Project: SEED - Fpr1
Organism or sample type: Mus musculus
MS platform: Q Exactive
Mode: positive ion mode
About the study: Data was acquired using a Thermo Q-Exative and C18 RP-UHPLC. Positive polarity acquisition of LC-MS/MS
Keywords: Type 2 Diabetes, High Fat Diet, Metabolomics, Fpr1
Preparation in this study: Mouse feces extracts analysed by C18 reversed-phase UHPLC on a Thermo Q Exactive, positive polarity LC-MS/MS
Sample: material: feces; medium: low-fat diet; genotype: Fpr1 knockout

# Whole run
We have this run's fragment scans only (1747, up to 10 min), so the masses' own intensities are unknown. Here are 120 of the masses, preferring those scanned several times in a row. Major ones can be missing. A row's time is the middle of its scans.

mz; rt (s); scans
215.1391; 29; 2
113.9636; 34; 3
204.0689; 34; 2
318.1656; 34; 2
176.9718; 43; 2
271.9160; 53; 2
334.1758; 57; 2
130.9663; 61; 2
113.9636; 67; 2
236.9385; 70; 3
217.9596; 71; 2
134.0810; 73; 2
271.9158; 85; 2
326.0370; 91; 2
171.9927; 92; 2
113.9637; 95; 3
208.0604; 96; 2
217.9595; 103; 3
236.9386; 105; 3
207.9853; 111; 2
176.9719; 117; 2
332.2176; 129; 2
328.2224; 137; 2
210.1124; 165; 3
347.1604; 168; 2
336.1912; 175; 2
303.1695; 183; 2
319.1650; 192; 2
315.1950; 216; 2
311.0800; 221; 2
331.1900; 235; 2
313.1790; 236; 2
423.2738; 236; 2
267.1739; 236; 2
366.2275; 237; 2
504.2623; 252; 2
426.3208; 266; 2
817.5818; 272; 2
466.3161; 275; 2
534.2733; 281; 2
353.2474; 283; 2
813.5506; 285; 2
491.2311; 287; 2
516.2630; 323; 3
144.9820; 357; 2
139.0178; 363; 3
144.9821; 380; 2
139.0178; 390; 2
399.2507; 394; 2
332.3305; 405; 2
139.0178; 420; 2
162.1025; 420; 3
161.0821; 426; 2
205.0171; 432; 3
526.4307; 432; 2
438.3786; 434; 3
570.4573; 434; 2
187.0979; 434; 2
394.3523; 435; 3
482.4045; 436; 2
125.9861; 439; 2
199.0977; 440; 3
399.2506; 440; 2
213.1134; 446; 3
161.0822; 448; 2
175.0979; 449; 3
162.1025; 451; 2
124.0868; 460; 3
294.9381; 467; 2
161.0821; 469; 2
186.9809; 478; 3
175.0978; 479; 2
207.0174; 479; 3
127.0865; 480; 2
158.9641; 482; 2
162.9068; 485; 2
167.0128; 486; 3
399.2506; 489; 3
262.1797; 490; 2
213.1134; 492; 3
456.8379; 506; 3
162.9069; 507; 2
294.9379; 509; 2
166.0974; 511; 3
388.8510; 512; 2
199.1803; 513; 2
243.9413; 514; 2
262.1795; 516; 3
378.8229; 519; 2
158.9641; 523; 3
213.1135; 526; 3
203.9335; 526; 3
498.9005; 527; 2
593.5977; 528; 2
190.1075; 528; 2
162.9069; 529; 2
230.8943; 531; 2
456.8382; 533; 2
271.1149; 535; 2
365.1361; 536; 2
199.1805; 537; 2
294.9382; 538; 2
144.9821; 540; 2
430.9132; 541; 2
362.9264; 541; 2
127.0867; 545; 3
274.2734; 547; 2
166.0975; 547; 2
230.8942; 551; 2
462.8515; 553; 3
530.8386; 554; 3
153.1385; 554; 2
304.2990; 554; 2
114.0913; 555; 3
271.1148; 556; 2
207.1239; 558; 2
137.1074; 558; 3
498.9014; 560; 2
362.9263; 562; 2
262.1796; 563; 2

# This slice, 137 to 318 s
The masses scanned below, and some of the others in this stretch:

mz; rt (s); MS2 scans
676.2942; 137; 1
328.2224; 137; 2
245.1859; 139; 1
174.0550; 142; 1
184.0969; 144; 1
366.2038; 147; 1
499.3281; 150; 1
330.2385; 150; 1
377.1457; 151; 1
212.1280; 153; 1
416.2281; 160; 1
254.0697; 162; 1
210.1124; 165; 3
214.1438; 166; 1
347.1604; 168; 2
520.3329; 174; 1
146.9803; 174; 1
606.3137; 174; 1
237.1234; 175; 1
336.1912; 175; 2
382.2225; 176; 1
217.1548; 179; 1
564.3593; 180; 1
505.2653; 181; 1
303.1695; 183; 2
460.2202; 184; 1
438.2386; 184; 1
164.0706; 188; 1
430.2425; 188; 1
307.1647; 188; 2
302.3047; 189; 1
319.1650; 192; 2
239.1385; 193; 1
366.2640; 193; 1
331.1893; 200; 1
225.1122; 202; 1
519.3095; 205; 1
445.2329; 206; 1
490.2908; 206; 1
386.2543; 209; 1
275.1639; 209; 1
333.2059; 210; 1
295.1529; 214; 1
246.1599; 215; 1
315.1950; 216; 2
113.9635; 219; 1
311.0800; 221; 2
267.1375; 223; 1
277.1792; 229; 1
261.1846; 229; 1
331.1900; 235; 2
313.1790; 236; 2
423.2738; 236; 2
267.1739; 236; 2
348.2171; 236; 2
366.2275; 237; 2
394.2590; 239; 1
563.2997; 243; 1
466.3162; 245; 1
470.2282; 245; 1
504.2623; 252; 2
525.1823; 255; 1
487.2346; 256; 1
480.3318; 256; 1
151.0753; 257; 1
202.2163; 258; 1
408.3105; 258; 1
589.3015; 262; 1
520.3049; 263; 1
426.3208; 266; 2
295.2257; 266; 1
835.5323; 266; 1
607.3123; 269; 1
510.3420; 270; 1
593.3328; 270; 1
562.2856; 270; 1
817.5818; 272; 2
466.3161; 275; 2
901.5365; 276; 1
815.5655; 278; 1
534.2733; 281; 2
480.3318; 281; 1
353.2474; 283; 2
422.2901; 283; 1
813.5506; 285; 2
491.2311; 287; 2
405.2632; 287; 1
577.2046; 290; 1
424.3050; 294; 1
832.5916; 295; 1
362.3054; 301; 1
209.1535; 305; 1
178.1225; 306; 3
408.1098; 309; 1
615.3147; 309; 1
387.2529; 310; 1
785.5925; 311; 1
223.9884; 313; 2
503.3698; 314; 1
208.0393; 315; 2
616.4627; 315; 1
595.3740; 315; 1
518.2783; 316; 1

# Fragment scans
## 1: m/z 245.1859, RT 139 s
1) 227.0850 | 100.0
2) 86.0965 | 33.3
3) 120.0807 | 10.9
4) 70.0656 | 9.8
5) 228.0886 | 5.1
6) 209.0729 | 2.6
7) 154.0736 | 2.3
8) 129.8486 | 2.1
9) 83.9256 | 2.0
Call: Tentative composition C12H25N2O3+. Much of the strong signal is not assigned to this ion.

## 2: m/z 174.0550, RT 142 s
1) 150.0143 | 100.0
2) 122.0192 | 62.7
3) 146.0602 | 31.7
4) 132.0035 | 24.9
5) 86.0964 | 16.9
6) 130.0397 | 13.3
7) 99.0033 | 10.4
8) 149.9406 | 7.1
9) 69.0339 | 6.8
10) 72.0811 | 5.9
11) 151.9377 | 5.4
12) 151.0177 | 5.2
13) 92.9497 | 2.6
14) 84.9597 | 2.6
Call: Tentative composition C10H8NO2+. The call may need more than this one scan. Much of the strong signal is not assigned to this ion.

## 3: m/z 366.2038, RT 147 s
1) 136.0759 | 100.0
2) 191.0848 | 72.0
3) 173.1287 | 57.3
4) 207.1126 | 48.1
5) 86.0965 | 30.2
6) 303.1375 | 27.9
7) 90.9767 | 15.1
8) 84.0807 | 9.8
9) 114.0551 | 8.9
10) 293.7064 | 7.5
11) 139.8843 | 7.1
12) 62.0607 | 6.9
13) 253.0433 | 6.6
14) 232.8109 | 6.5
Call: Tentative composition C18H28N3O5+. A better scan would help confirm this. Estimated probability 0.63.
Annotated peaks:
  62.0607: C2H8NO+
  84.0807: C5H10N+
  86.0965: C5H12N+
  114.0551: C5H8NO2+
  136.0759: C8H10NO+
  173.1287: C8H17N2O2+
  191.0848: C15H11+
  207.1126: C11H15N2O2+
Possible structures for C18H27N3O5 [M+H]+ (probability):
  Thr-Val-Phe, CC(C)C(NC(=O)C(N)C(C)O)C(=O)NC(Cc1ccccc1)C(=O)O 0.32
  something else 0.68

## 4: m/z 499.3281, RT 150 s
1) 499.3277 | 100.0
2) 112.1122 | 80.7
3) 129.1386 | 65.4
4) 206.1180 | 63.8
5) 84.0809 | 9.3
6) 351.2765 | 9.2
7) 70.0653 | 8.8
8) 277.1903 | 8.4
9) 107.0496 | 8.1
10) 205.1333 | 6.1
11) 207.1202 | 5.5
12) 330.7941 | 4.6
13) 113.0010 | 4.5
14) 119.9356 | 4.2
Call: Tentatively O=C(CCc1ccccc1O)NCCCNCCCCNCCCNC(=O)CCc1ccccc1O or a related isomer (C28H42N4O4, [M+H]+). Estimated probability 0.51.
Annotated peaks:
  70.0653: C4H8N+
  84.0809: C5H10N+
  107.0496: C7H7O+
  112.1122: C7H14N+
  129.1386: C7H17N2+
  205.1333: C12H17N2O+
  206.1180: C12H16NO2+
  277.1903: C16H25N2O2+
  499.3277: precursor
Possible structures for C28H42N4O4 [M+H]+ (probability):
  O=C(CCc1ccccc1O)NCCCNCCCCNCCCNC(=O)CCc1ccccc1O 0.17
  NCCCNCCCCN(CCCNC(=O)CCc1ccc(O)cc1)C(=O)CCc1ccc(O)cc1 (in silico) 0.07
  O=C(CCc1ccc(O)cc1)NCCCNCCCCNCCCNC(=O)CCc1ccc(O)cc1 0.04
  something else 0.72

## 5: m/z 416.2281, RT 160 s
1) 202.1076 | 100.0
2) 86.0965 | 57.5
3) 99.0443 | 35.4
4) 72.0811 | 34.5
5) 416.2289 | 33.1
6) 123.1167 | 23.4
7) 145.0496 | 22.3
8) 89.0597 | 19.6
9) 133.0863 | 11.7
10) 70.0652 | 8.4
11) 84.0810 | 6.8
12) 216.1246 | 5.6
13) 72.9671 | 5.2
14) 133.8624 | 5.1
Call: Likely formula C20H33NO8 ([M+H]+, ion C20H34NO8+). A better scan would help confirm this. Estimated probability 0.89.
Annotated peaks:
  70.0652: C4H8N+
  72.0811: C4H10N+
  84.0810: C5H10N+
  86.0965: C5H12N+
  89.0597: C4H9O2+
  99.0443: C5H7O2+
  123.1167: C9H15+
  133.0863: C6H13O3+
  145.0496: C6H9O4+
  202.1076: C9H16NO4+
  416.2289: precursor

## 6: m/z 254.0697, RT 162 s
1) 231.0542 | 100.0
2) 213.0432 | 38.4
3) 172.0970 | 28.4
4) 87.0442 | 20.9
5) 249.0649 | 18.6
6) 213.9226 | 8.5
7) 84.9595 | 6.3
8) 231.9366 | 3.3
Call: Reads as metal adduct ion. A better scan would help confirm this. Estimated probability 0.72.

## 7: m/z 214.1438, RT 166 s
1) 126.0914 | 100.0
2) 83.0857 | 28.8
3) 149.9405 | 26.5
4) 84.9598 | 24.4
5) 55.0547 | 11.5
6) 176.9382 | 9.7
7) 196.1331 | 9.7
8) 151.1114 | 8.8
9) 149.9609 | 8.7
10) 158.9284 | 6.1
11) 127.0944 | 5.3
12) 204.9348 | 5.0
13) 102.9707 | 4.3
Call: Ion formula C11H20NO3+; adduct and structure open. A better scan would help confirm this. Estimated probability 0.98.
Annotated peaks:
  55.0547: C4H7+
  83.0857: C6H11+
  126.0914: C7H12NO+ loss of C4H8O2
  151.1114: C10H15O+ loss of CH5NO2
  196.1331: C11H18NO2+ loss of H2O
Possible structures for C11H19NO3 [M+H]+ (probability):
  Ecgonine ethyl ester, CCOC(=O)C1C(O)CC2CCC1N2C 0.22
  something else 0.78

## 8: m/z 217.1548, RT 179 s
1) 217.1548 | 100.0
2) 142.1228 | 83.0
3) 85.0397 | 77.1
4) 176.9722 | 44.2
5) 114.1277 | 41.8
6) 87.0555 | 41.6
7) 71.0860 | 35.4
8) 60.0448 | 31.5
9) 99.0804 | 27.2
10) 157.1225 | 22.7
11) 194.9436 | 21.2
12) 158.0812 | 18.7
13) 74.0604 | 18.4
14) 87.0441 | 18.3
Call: Likely formula C10H20N2O3 ([M+H]+, ion C10H21N2O3+). Estimated probability 0.84.
Annotated peaks:
  60.0448: C2H6NO+
  71.0860: C5H11+
  74.0604: C3H8NO+
  85.0397: C3H5N2O+
  87.0555: C3H7N2O+
  99.0804: C6H11O+
  114.1277: C7H16N+
  142.1228: C8H16NO+ loss of C2H5NO2
  157.1225: C9H17O2+ loss of CH4N2O
  158.0812: C7H12NO3+ loss of C3H9N
  217.1548: precursor

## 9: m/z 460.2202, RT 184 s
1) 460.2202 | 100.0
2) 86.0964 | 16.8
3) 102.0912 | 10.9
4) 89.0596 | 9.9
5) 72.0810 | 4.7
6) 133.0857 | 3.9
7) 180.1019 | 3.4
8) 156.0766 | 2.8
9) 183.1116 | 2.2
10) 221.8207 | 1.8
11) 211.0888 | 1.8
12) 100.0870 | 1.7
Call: Tentatively Dicoumaroyl Spermidine, O=C(C=Cc1ccc(O)cc1)NCCCCNCCCNC(=O)C=Cc1ccc(O)cc1 or a related isomer (C25H31N3O4, [M+Na]+). This ion alone may not settle the call. Estimated probability 0.60.
Annotated peaks:
  72.0810: C4H10N+
  86.0964: C5H12N+
  100.0870: C4H10N3+
  102.0912: C5H12NO+
  156.0766: C6H10N3O2+
  180.1019: C10H14NO2+
  460.2202: precursor

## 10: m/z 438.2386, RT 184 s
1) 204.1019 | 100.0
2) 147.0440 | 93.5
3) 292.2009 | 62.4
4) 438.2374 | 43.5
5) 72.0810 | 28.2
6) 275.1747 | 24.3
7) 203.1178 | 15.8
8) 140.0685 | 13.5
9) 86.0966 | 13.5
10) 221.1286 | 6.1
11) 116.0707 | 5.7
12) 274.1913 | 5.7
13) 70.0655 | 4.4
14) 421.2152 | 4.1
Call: Comes out with scan 9, and the two masses fit one molecule, C25H31N3O4, as [M+Na]+ there and [M+H]+ here. [M+H]+ of C25H31N3O4; best candidate, uncertain: Dicoumaroyl Spermidine, O=C(C=Cc1ccc(O)cc1)NCCCCNCCCNC(=O)C=Cc1ccc(O)cc1. Estimated probability 0.51.
Annotated peaks:
  70.0655: C4H8N+
  72.0810: C4H10N+
  86.0966: C5H12N+
  116.0707: C5H10NO2+
  147.0440: C9H7O2+
  203.1178: C12H15N2O+
  204.1019: C12H14NO2+
  221.1286: C12H17N2O2+
  274.1913: C16H24N3O+
  275.1747: C16H23N2O2+
  438.2374: precursor
Possible structures for C25H31N3O4 [M+H]+ (probability):
  Dicoumaroyl Spermidine, O=C(C=Cc1ccc(O)cc1)NCCCCNCCCNC(=O)C=Cc1ccc(O)cc1 0.51
  O=C1CC(c2ccc(O)cc2)NCCCN(C(=O)C=Cc2ccc(O)cc2)CCCCN1 0.09
  O=C1CC(c2ccc(O)cc2)NCCCCN(C(=O)C=Cc2ccc(O)cc2)CCCN1 (in silico) 0.03
  something else 0.37

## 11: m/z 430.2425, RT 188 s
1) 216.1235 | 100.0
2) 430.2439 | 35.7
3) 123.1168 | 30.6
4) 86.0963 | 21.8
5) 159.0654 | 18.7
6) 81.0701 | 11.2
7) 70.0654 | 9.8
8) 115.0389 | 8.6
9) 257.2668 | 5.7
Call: Tentative composition C21H36NO8+. Estimated probability 0.58.
Annotated peaks:
  70.0654: C4H8N+
  81.0701: C6H9+
  86.0963: C5H12N+
  115.0389: C5H7O3+
  123.1168: C9H15+
  159.0654: C7H11O4+
  216.1235: C10H18NO4+
  430.2439: precursor
Possible structures for C21H35NO8 [M+H]+ (probability):
  CC1(C)CC(OC(=O)CCCC(=O)O)CC(C)(C)N1CCOC(=O)CCCC(=O)O (in silico) 0.14
  something else 0.86

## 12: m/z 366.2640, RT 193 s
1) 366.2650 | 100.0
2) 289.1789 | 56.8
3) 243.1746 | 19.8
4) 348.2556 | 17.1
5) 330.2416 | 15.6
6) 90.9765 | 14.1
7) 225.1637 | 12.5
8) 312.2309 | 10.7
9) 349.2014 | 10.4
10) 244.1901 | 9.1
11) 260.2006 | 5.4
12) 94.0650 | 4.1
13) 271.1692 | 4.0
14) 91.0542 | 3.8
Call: Likely formula C21H35NO4 ([M+H]+, ion C21H36NO4+).

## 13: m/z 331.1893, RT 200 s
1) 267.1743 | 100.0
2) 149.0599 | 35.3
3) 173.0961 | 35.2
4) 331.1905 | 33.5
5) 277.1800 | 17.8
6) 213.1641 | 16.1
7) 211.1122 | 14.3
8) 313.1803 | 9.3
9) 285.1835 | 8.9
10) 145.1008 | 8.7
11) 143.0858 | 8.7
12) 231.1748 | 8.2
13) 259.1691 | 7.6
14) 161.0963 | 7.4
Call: Likely formula C20H26O4 ([M+H]+, ion C20H27O4+). Estimated probability 0.74.
Annotated peaks:
  143.0858: C11H11+
  145.1008: C11H13+
  149.0599: C9H9O2+
  161.0963: C11H13O+
  173.0961: C12H13O+
  211.1122: C15H15O+
  213.1641: C16H21+
  231.1748: C16H23O+
  259.1691: C17H23O2+ loss of C3H4O2
  267.1743: C19H23O+ loss of CH2O2 + H2O
  277.1800: C17H25O3+ loss of C3H2O
  313.1803: C20H25O3+ loss of H2O
  331.1905: precursor
Possible structures for C20H26O4 [M+H]+ (probability):
  15-Hydroxy-7-oxodehydroabietic acid, CC(C)(O)c1ccc2c(c1)C(=O)CC1C(C)(C(=O)O)CCCC21C 0.06
  C=C1C(=O)C23CCC4C(C)(C(=O)O)CCCC4(C)C2=CCC1(O)C3 0.04
  something else 0.90

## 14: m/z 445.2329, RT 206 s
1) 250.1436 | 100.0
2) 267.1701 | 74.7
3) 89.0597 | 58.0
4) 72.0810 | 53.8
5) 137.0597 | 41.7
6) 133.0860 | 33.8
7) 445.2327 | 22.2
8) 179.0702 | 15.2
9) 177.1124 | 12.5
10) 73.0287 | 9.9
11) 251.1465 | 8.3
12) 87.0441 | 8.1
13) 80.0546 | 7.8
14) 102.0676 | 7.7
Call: Tentatively JBIR-94, COc1cc(CCC(=O)NCCCCNC(=O)CCc2ccc(O)c(OC)c2)ccc1O or a related isomer (C24H32N2O6, [M+H]+). Estimated probability 0.52.
Annotated peaks:
  72.0810: C4H10N+
  73.0287: C3H5O2+
  87.0441: C4H7O2+
  137.0597: C8H9O2+
  179.0702: C10H11O3+
  250.1436: C14H20NO3+
  267.1701: C14H23N2O3+
  445.2327: precursor
Possible structures for C24H32N2O6 [M+H]+ (probability):
  JBIR-94, COc1cc(CCC(=O)NCCCCNC(=O)CCc2ccc(O)c(OC)c2)ccc1O 0.41
  COc1ccc(CCC(=O)NCCCCNC(=O)CCc2ccc(OC)c(O)c2)cc1O (in silico) 0.03
  something else 0.56

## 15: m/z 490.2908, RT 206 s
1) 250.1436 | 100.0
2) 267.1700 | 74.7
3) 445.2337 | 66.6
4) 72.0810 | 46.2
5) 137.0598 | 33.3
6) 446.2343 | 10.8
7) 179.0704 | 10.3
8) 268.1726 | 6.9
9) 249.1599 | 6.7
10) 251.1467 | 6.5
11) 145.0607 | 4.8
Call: Tentative composition C26H40N3O6+. Estimated probability 0.55.
Annotated peaks:
  72.0810: C4H10N+
  137.0598: C8H9O2+
  145.0607: C5H9N2O3+
  179.0704: C10H11O3+
  249.1599: C14H21N2O2+
  250.1436: C14H20NO3+
  267.1700: C14H23N2O3+
  445.2337: C24H33N2O6+ loss of C2H7N

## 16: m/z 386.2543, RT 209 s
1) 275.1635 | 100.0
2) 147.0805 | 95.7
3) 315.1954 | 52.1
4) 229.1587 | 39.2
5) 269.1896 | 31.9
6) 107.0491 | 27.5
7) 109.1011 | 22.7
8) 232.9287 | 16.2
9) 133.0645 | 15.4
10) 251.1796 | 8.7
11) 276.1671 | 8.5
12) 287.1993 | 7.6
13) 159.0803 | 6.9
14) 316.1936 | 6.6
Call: Tentative composition C20H36NO6+. This ion alone may not settle the call. Estimated probability 0.57.
Annotated peaks:
  107.0491: C7H7O+
  109.1011: C8H13+
  133.0645: C9H9O+
  147.0805: C10H11O+
  159.0803: C11H11O+
  251.1796: C19H23+
  269.1896: C19H25O+
  275.1635: C17H23O3+
  315.1954: C20H27O3+

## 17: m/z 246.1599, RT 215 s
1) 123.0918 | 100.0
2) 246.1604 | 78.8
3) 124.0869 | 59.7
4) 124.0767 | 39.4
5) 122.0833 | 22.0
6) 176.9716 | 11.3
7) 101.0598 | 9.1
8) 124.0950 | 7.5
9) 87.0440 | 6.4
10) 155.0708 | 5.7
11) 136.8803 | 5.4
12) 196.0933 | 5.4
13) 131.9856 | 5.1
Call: Low-mass fragments fit 124.0869 C6H10N3+, 123.0918 C7H11N2+.

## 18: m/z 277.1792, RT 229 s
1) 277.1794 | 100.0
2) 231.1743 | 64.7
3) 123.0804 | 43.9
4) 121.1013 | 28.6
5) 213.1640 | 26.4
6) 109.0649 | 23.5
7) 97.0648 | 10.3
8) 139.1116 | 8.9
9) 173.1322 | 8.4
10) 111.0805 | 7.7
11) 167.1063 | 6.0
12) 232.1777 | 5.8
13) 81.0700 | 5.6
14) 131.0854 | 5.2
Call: [M+H]+ of C17H24O3; best candidate, uncertain: 13-Keto-8(14)-Podocarpen-18-oic acid, CC1(C(=O)O)CCCC2(C)C3CCC(=O)C=C3CCC12. Estimated probability 0.61.
Annotated peaks:
  81.0700: C6H9+
  97.0648: C6H9O+
  109.0649: C7H9O+
  111.0805: C7H11O+
  121.1013: C9H13+
  123.0804: C8H11O+
  131.0854: C10H11+
  139.1116: C9H15O+
  167.1063: C10H15O2+
  173.1322: C13H17+
  213.1640: C16H21+ loss of CH2O2 + H2O
  231.1743: C16H23O+ loss of CH2O2
  277.1794: precursor
Possible structures for C17H24O3 [M+H]+ (probability):
  13-Keto-8(14)-Podocarpen-18-oic acid, CC1(C(=O)O)CCCC2(C)C3CCC(=O)C=C3CCC12 0.61
  CC1(C(=O)O)CCC2C(CCC3=CC(=O)CCC32C)C1 0.04
  CC(C)=C1CC(C)(C(=O)O)C23CCCC12CC(=O)CC3 0.03
  something else 0.32

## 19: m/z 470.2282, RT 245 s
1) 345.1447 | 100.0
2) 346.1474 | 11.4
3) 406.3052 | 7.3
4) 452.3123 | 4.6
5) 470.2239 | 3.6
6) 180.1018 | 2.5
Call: Ranked ion formulas (unconfirmed): C25H32N3O6+ 0.45.

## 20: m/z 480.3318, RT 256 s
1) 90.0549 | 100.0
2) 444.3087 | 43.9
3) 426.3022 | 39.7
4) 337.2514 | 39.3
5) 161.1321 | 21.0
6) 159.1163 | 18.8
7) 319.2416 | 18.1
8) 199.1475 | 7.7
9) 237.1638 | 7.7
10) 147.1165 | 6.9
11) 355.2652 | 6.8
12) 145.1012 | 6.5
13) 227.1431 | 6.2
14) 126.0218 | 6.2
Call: Likely Ala-CA, CC(NC(=O)CCC(C)C1CCC2C3C(O)CC4CC(O)CCC4(C)C3CC(O)C12C)C(=O)O or a close isomer (C27H45NO6, [M+H]+). Estimated probability 0.88. Likely class: Steroids and steroid derivatives.
Annotated peaks:
  90.0549: C3H8NO2+
  145.1012: C11H13+
  147.1165: C11H15+
  159.1163: C12H15+
  161.1321: C12H17+
  199.1475: C15H19+
  227.1431: C16H19O+
  237.1638: C18H21+
  319.2416: C24H31+
Possible structures for C27H45NO6 [M+H]+ (probability):
  Ala-CA, CC(NC(=O)CCC(C)C1CCC2C3C(O)CC4CC(O)CCC4(C)C3CC(O)C12C)C(=O)O 0.08
  CC(CCC(=O)NCCC(=O)O)C1CCC2C3C(O)CC4CC(O)CCC4(C)C3CC(O)C12C 0.03
  something else 0.89

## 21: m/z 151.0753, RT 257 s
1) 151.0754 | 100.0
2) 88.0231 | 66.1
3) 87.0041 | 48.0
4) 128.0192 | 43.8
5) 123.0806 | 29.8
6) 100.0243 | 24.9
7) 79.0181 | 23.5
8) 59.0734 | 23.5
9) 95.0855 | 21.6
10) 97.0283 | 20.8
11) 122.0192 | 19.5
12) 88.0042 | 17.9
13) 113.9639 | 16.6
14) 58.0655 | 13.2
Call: Tentative composition C9H11O2+. May be an in-source fragment. Much of the strong signal is not assigned to this ion.

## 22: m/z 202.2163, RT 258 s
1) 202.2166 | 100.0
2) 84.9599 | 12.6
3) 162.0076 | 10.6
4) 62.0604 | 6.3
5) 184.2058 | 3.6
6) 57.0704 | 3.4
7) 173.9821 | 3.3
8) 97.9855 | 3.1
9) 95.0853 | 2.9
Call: Likely formula C12H27NO ([M+H]+, ion C12H28NO+).

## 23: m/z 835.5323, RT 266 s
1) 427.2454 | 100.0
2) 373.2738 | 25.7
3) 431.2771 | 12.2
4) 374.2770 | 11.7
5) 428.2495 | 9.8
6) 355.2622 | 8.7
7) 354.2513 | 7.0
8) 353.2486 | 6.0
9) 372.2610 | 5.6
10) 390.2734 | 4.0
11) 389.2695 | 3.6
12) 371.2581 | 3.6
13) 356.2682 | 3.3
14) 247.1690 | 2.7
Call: Tentatively 3-Dehydrocholic acid, CC(CCC(=O)O)C1CCC2C3C(O)CC4CC(=O)CCC4(C)C3CC(O)C12C or a related isomer (C24H38O5, [2M+Na]+). This ion alone may not settle the call. Estimated probability 0.54.
Annotated peaks:
  353.2486: C24H33O2+
  355.2622: C24H35O2+
  373.2738: C24H37O3+
  427.2454: C24H36NaO5+
  431.2771: C24H40NaO5+

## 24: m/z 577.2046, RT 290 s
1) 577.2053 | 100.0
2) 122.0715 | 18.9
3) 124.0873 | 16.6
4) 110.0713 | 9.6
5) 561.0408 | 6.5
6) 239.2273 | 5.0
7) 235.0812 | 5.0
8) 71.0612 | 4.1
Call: Low-mass fragments fit 124.0873 C6H10N3+, 122.0715 C6H8N3+, 110.0713 C5H8N3+. Often a marker: 110.0713 (histidine immonium); isomers are possible.

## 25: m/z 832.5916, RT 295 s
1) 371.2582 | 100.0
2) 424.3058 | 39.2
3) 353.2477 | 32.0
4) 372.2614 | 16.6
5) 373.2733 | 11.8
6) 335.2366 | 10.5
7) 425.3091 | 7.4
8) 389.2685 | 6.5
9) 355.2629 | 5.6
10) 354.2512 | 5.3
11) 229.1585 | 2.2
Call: Tentative composition C48H82NO10+. Estimated probability 0.57.
Annotated peaks:
  335.2366: C24H31O+
  353.2477: C24H33O2+
  355.2629: C24H35O2+
  371.2582: C24H35O3+
  373.2733: C24H37O3+
  389.2685: C24H37O4+
  424.3058: C24H42NO5+

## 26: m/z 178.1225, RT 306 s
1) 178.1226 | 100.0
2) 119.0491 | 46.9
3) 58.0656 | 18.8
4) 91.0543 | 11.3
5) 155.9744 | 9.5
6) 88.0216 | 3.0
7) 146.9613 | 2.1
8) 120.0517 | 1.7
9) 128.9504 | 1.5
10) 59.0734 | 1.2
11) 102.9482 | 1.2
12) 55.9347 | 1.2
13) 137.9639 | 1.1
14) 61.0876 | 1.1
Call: Likely formula C11H16NO ([M]+, ion C11H16NO+). A better scan would help confirm this. Estimated probability 0.82.
Annotated peaks:
  58.0656: C3H8N+
  91.0543: C7H7+ loss of C4H9NO
  119.0491: C8H7O+ loss of C3H9N
  178.1226: precursor
Possible structures for C11H16NO [M]+ (probability):
  (2-formylphenyl)methyl-trimethylazanium, C[N+](C)(C)Cc1ccccc1C=O 0.31
  trimethyl(phenacyl)azanium, C[N+](C)(C)CC(=O)c1ccccc1 0.12
  (3-formylphenyl)methyl-trimethylazanium, C[N+](C)(C)Cc1cccc(C=O)c1 0.11
  (4-formylphenyl)methyl-trimethylazanium, C[N+](C)(C)Cc1ccc(C=O)cc1 0.09
  something else 0.37

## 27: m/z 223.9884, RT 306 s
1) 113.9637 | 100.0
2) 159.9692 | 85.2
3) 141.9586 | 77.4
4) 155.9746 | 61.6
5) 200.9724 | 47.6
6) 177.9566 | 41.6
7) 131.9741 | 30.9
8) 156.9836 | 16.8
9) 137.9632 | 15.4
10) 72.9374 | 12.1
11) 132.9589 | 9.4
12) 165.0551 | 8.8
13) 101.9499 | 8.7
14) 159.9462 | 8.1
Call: Reads as inorganic or metal-containing ion. Estimated probability 0.80.

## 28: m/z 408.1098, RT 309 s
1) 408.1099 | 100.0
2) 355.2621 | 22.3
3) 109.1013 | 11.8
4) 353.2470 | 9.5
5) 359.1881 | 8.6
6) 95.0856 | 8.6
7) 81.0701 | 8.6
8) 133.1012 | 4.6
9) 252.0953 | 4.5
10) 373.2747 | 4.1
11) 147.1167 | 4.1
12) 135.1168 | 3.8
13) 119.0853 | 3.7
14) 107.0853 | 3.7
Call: Likely formula C18H19N5O3S ([M+Na]+, ion C18H19N5NaO3S+). This ion alone may not settle the call. Estimated probability 0.89.
Annotated peaks:
  81.0701: C6H9+
  95.0856: C7H11+
  107.0853: C8H11+
  109.1013: C8H13+
  119.0853: C9H11+
  133.1012: C10H13+
  135.1168: C10H15+
  147.1167: C11H15+
  252.0953: C15H17NaS+•
  408.1099: precursor

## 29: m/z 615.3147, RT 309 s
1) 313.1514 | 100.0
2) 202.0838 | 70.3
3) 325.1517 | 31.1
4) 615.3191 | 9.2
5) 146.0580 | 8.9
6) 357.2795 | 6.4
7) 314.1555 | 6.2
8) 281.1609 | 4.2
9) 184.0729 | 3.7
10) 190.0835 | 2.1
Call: [M+Na]+ of C33H44N4O6, probably Urobilinogen, CCC1=C(C)C(Cc2[nH]c(Cc3[nH]c(CC4NC(=O)C(C)=C4CC)c(C)c3CCC(=O)O)c(CCC(=O)O)c2C)NC1=O. Estimated probability 0.74.
Annotated peaks:
  146.0580: C7H9NNaO+
  202.0838: C10H13NNaO2+
  281.1609: C13H21N4O3+
  357.2795: C24H37O2+
  615.3191: precursor
Possible structures for C33H44N4O6 [M+Na]+ (probability):
  Urobilinogen, CCC1=C(C)C(Cc2[nH]c(Cc3[nH]c(CC4NC(=O)C(C)=C4CC)c(C)c3CCC(=O)O)c(CCC(=O)O)c2C)NC1=O 0.74
  CCC1=C(C)C(Cc2[nH]c(Cc3[nH]c(CC4NC(=O)C(CC)=C4C)c(C)c3CCC(=O)O)c(CCC(=O)O)c2C)NC1=O 0.08
  something else 0.18

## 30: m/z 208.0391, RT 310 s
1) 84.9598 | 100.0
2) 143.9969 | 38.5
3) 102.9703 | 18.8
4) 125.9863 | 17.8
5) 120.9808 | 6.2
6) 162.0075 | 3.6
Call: Reads as calcium adduct ion (CaC7H10N3O2+). Estimated probability 0.80.

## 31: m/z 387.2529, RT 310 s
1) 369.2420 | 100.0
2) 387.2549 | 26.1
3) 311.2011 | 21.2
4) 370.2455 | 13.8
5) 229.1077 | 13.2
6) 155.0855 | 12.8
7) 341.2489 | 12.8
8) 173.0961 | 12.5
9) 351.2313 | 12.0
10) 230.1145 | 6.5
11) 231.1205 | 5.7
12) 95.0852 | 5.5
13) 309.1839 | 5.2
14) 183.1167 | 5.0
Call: Ion formula C24H35O4+; adduct and structure open. Estimated probability 1.00.
Annotated peaks:
  95.0852: C7H11+
  155.0855: C12H11+
  173.0961: C12H13O+
  183.1167: C14H15+
  309.1839: C21H25O2+
  311.2011: C21H27O2+ loss of C3H8O2
  351.2313: C24H31O2+ loss of 2 H2O
  369.2420: C24H33O3+ loss of H2O
  387.2549: precursor

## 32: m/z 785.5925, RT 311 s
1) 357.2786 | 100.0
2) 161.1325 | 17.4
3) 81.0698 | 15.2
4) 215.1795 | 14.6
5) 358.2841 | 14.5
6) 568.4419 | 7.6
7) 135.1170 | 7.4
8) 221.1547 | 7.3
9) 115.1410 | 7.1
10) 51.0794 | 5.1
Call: Ion formula C48H81O8+; adduct and structure open. Estimated probability 1.00.
Annotated peaks:
  81.0698: C6H9+
  135.1170: C10H15+
  161.1325: C12H17+
  215.1795: C16H23+
  357.2786: C24H37O2+

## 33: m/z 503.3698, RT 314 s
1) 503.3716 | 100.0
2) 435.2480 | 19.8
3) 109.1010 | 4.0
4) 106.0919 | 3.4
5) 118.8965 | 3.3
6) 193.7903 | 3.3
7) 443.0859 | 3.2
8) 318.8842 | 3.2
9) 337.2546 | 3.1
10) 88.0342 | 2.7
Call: Tentative composition C29H52NaO5+. This ion alone may not settle the call.

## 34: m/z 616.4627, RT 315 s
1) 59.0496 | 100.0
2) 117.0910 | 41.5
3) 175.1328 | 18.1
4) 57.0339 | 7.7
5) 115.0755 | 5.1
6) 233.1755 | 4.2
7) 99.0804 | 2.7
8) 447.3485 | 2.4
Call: [M+NH4]+ of C30H62O11, probably PPG (10), CC(O)COC(C)COC(C)COC(C)COC(C)COC(C)COC(C)COC(C)COC(C)COC(C)CO. Estimated probability 0.81. Likely class: Organooxygen compounds.
Annotated peaks:
  57.0339: C3H5O+
  59.0496: C3H7O+
  115.0755: C6H11O2+
  117.0910: C6H13O2+
  175.1328: C9H19O3+
  233.1755: C12H25O4+
Possible structures for C30H62O11 [M+NH4]+ (probability):
  PPG (10), CC(O)COC(C)COC(C)COC(C)COC(C)COC(C)COC(C)COC(C)COC(C)COC(C)CO 0.81
  CC(O)COC(C)COC(C)COC(C)COC(C)COCC(C)OCC(C)OCC(C)OCC(C)OCC(C)O 0.06
  something else 0.13

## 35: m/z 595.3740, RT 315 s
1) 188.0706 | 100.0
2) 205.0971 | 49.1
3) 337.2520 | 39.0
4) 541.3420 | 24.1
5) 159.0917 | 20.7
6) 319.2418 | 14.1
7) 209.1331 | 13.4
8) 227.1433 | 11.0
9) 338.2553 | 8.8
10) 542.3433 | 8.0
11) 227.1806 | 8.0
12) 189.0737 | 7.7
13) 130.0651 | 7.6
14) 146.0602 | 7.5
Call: Putatively Trp-CA (C35H50N2O6, [M+H]+): c12ccccc1c(CC(NC(=O)CCC(C)C1CCC3C4C(O)CC5CC(O)CCC5(C)C4CC(O)C13C)C(=O)O)c[nH]2.
Annotated peaks:
  130.0651: C9H8N+ indolylmethyl (quinolinium)
  146.0602: C9H8NO+
  159.0917: C10H11N2+ tryptophan immonium
  188.0706: C11H10NO2+ (*C(Cc1c[nH]c2ccccc12)C(=O)O)
  205.0971: C11H13N2O2+ (*NC(Cc1c[nH]c2ccccc12)C(=O)O)
  209.1331: C16H17+
  227.1433: C16H19O+
  319.2418: C24H31+
  337.2520: C24H33O+
  541.3420: C35H45N2O3+ loss of 3 H2O

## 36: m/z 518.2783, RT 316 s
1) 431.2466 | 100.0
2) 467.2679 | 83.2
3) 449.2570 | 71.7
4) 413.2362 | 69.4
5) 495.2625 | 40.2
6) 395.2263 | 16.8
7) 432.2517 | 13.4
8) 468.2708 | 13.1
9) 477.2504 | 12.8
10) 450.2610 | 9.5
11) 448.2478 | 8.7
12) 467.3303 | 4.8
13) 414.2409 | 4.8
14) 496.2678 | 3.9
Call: Ranked ion formulas (unconfirmed): C25H44NO8S+ 0.36.

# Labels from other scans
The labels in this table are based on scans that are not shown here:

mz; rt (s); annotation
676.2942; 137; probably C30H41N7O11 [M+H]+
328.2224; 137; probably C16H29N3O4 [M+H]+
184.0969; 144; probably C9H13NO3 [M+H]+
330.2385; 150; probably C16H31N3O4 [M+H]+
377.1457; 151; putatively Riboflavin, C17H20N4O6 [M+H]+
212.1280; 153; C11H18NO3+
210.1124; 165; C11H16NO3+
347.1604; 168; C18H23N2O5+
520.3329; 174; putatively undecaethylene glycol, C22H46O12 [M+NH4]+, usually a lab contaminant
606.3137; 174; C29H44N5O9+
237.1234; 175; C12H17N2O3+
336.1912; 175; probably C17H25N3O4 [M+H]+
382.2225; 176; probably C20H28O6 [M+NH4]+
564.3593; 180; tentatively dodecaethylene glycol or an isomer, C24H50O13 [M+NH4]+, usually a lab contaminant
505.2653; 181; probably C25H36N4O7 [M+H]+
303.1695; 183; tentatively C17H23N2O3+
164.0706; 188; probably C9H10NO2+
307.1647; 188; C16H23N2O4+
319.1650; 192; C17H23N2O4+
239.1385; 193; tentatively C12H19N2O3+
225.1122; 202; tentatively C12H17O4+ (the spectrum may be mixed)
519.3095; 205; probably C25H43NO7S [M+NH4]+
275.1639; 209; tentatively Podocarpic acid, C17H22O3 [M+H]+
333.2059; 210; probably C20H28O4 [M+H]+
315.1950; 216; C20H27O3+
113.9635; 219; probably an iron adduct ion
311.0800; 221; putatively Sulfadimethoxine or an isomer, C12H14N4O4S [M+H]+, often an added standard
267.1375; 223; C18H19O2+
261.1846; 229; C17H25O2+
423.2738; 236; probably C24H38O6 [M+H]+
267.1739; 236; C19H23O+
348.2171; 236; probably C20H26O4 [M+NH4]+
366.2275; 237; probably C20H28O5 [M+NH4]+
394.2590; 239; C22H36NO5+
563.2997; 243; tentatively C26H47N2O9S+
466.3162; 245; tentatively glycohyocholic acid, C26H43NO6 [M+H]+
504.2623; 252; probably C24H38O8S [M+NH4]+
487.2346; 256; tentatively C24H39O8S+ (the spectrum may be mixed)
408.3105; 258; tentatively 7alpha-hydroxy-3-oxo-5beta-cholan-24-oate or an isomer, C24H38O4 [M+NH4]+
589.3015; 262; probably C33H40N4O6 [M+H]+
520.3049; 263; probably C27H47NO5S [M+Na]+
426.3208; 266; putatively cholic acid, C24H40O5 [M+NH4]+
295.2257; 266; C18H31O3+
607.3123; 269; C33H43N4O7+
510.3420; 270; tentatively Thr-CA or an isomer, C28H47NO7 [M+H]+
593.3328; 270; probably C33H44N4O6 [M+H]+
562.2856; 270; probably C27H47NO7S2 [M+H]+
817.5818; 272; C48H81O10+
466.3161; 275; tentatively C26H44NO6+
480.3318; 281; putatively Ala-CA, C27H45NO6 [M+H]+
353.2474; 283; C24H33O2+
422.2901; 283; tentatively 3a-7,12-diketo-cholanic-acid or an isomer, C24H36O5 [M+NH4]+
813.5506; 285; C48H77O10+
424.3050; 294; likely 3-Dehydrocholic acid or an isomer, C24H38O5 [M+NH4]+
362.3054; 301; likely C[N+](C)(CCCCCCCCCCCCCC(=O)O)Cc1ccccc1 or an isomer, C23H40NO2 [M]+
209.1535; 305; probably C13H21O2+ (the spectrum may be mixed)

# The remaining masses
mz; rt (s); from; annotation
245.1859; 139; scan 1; tentatively C12H25N2O3+ (the spectrum may be mixed)
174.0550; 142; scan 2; tentatively C10H8NO2+ (the spectrum may be mixed)
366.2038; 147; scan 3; tentatively C18H28N3O5+
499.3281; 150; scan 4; tentatively O=C(CCc1ccccc1O)NCCCNCCCCNCCCNC(=O)CCc1ccccc1O or an isomer, C28H42N4O4 [M+H]+
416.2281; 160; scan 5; probably C20H33NO8 [M+H]+
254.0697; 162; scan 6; probably a metal adduct ion
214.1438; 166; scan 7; probably C11H20NO3+
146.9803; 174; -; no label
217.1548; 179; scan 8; probably C10H20N2O3 [M+H]+
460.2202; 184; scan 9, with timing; probably [M+Na]+ of the molecule that gives 438.2386 (tentatively Dicoumaroyl Spermidine)
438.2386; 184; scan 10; tentatively Dicoumaroyl Spermidine, C25H31N3O4 [M+H]+
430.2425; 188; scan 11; tentatively C21H36NO8+
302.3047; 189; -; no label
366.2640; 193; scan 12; probably C21H35NO4 [M+H]+
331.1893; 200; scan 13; probably C20H26O4 [M+H]+
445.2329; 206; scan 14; tentatively JBIR-94 or an isomer, C24H32N2O6 [M+H]+
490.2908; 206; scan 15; tentatively C26H40N3O6+
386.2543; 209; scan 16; tentatively C20H36NO6+
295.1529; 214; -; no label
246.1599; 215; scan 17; no label
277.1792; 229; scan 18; tentatively 13-Keto-8(14)-Podocarpen-18-oic acid, C17H24O3 [M+H]+
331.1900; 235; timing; probably [M+H-H2O]+ of the molecule that gives 366.2275 (C20H28O5)
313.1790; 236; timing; probably [M+H-2H2O]+ of the molecule that gives 366.2275 (C20H28O5)
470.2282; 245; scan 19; no label
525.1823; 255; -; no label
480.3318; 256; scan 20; likely Ala-CA or an isomer, C27H45NO6 [M+H]+
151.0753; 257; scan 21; tentatively C9H11O2+ (the spectrum may be mixed)
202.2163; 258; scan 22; probably C12H27NO [M+H]+
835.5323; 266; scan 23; tentatively 3-Dehydrocholic acid or an isomer, C24H38O5 [2M+Na]+
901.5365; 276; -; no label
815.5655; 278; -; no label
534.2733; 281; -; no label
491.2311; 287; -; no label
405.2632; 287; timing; probably [M+H]+ of the molecule that gives 422.2901 (tentatively 3a-7,12-diketo-cholanic-acid or an isomer)
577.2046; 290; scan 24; no label
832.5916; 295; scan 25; tentatively C48H82NO10+
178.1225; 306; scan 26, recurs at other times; probably C11H16NO [M]+ (perhaps background, or a peak's tail)
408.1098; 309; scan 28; probably C18H19N5O3S [M+Na]+
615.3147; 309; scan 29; likely Urobilinogen, C33H44N4O6 [M+Na]+
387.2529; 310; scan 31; C24H35O4+
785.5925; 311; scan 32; C48H81O8+
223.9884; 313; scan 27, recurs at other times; probably an inorganic or metal-containing ion (perhaps background, or a peak's tail)
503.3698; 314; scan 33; tentatively C29H52NaO5+
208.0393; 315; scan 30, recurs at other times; probably a calcium adduct ion (perhaps background, or a peak's tail)
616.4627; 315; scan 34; likely PPG (10), C30H62O11 [M+NH4]+, usually a lab contaminant
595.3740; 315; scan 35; putatively Trp-CA, C35H50N2O6 [M+H]+
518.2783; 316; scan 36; no label

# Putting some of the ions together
- At 184 s, 2 masses probably come from one molecule, tentatively Dicoumaroyl Spermidine (C25H31N3O4): 438.2386 [M+H]+ and 460.2202 [M+Na]+.
- At 237 s, 3 masses probably come from one molecule, C20H28O5: 366.2275 [M+NH4]+, 331.1900 [M+H-H2O]+ and 313.1790 [M+H-2H2O]+.
- At 283 s, 2 masses probably come from one molecule, tentatively 3a-7,12-diketo-cholanic-acid or an isomer (C24H36O5): 422.2901 [M+NH4]+ and 405.2632 [M+H]+.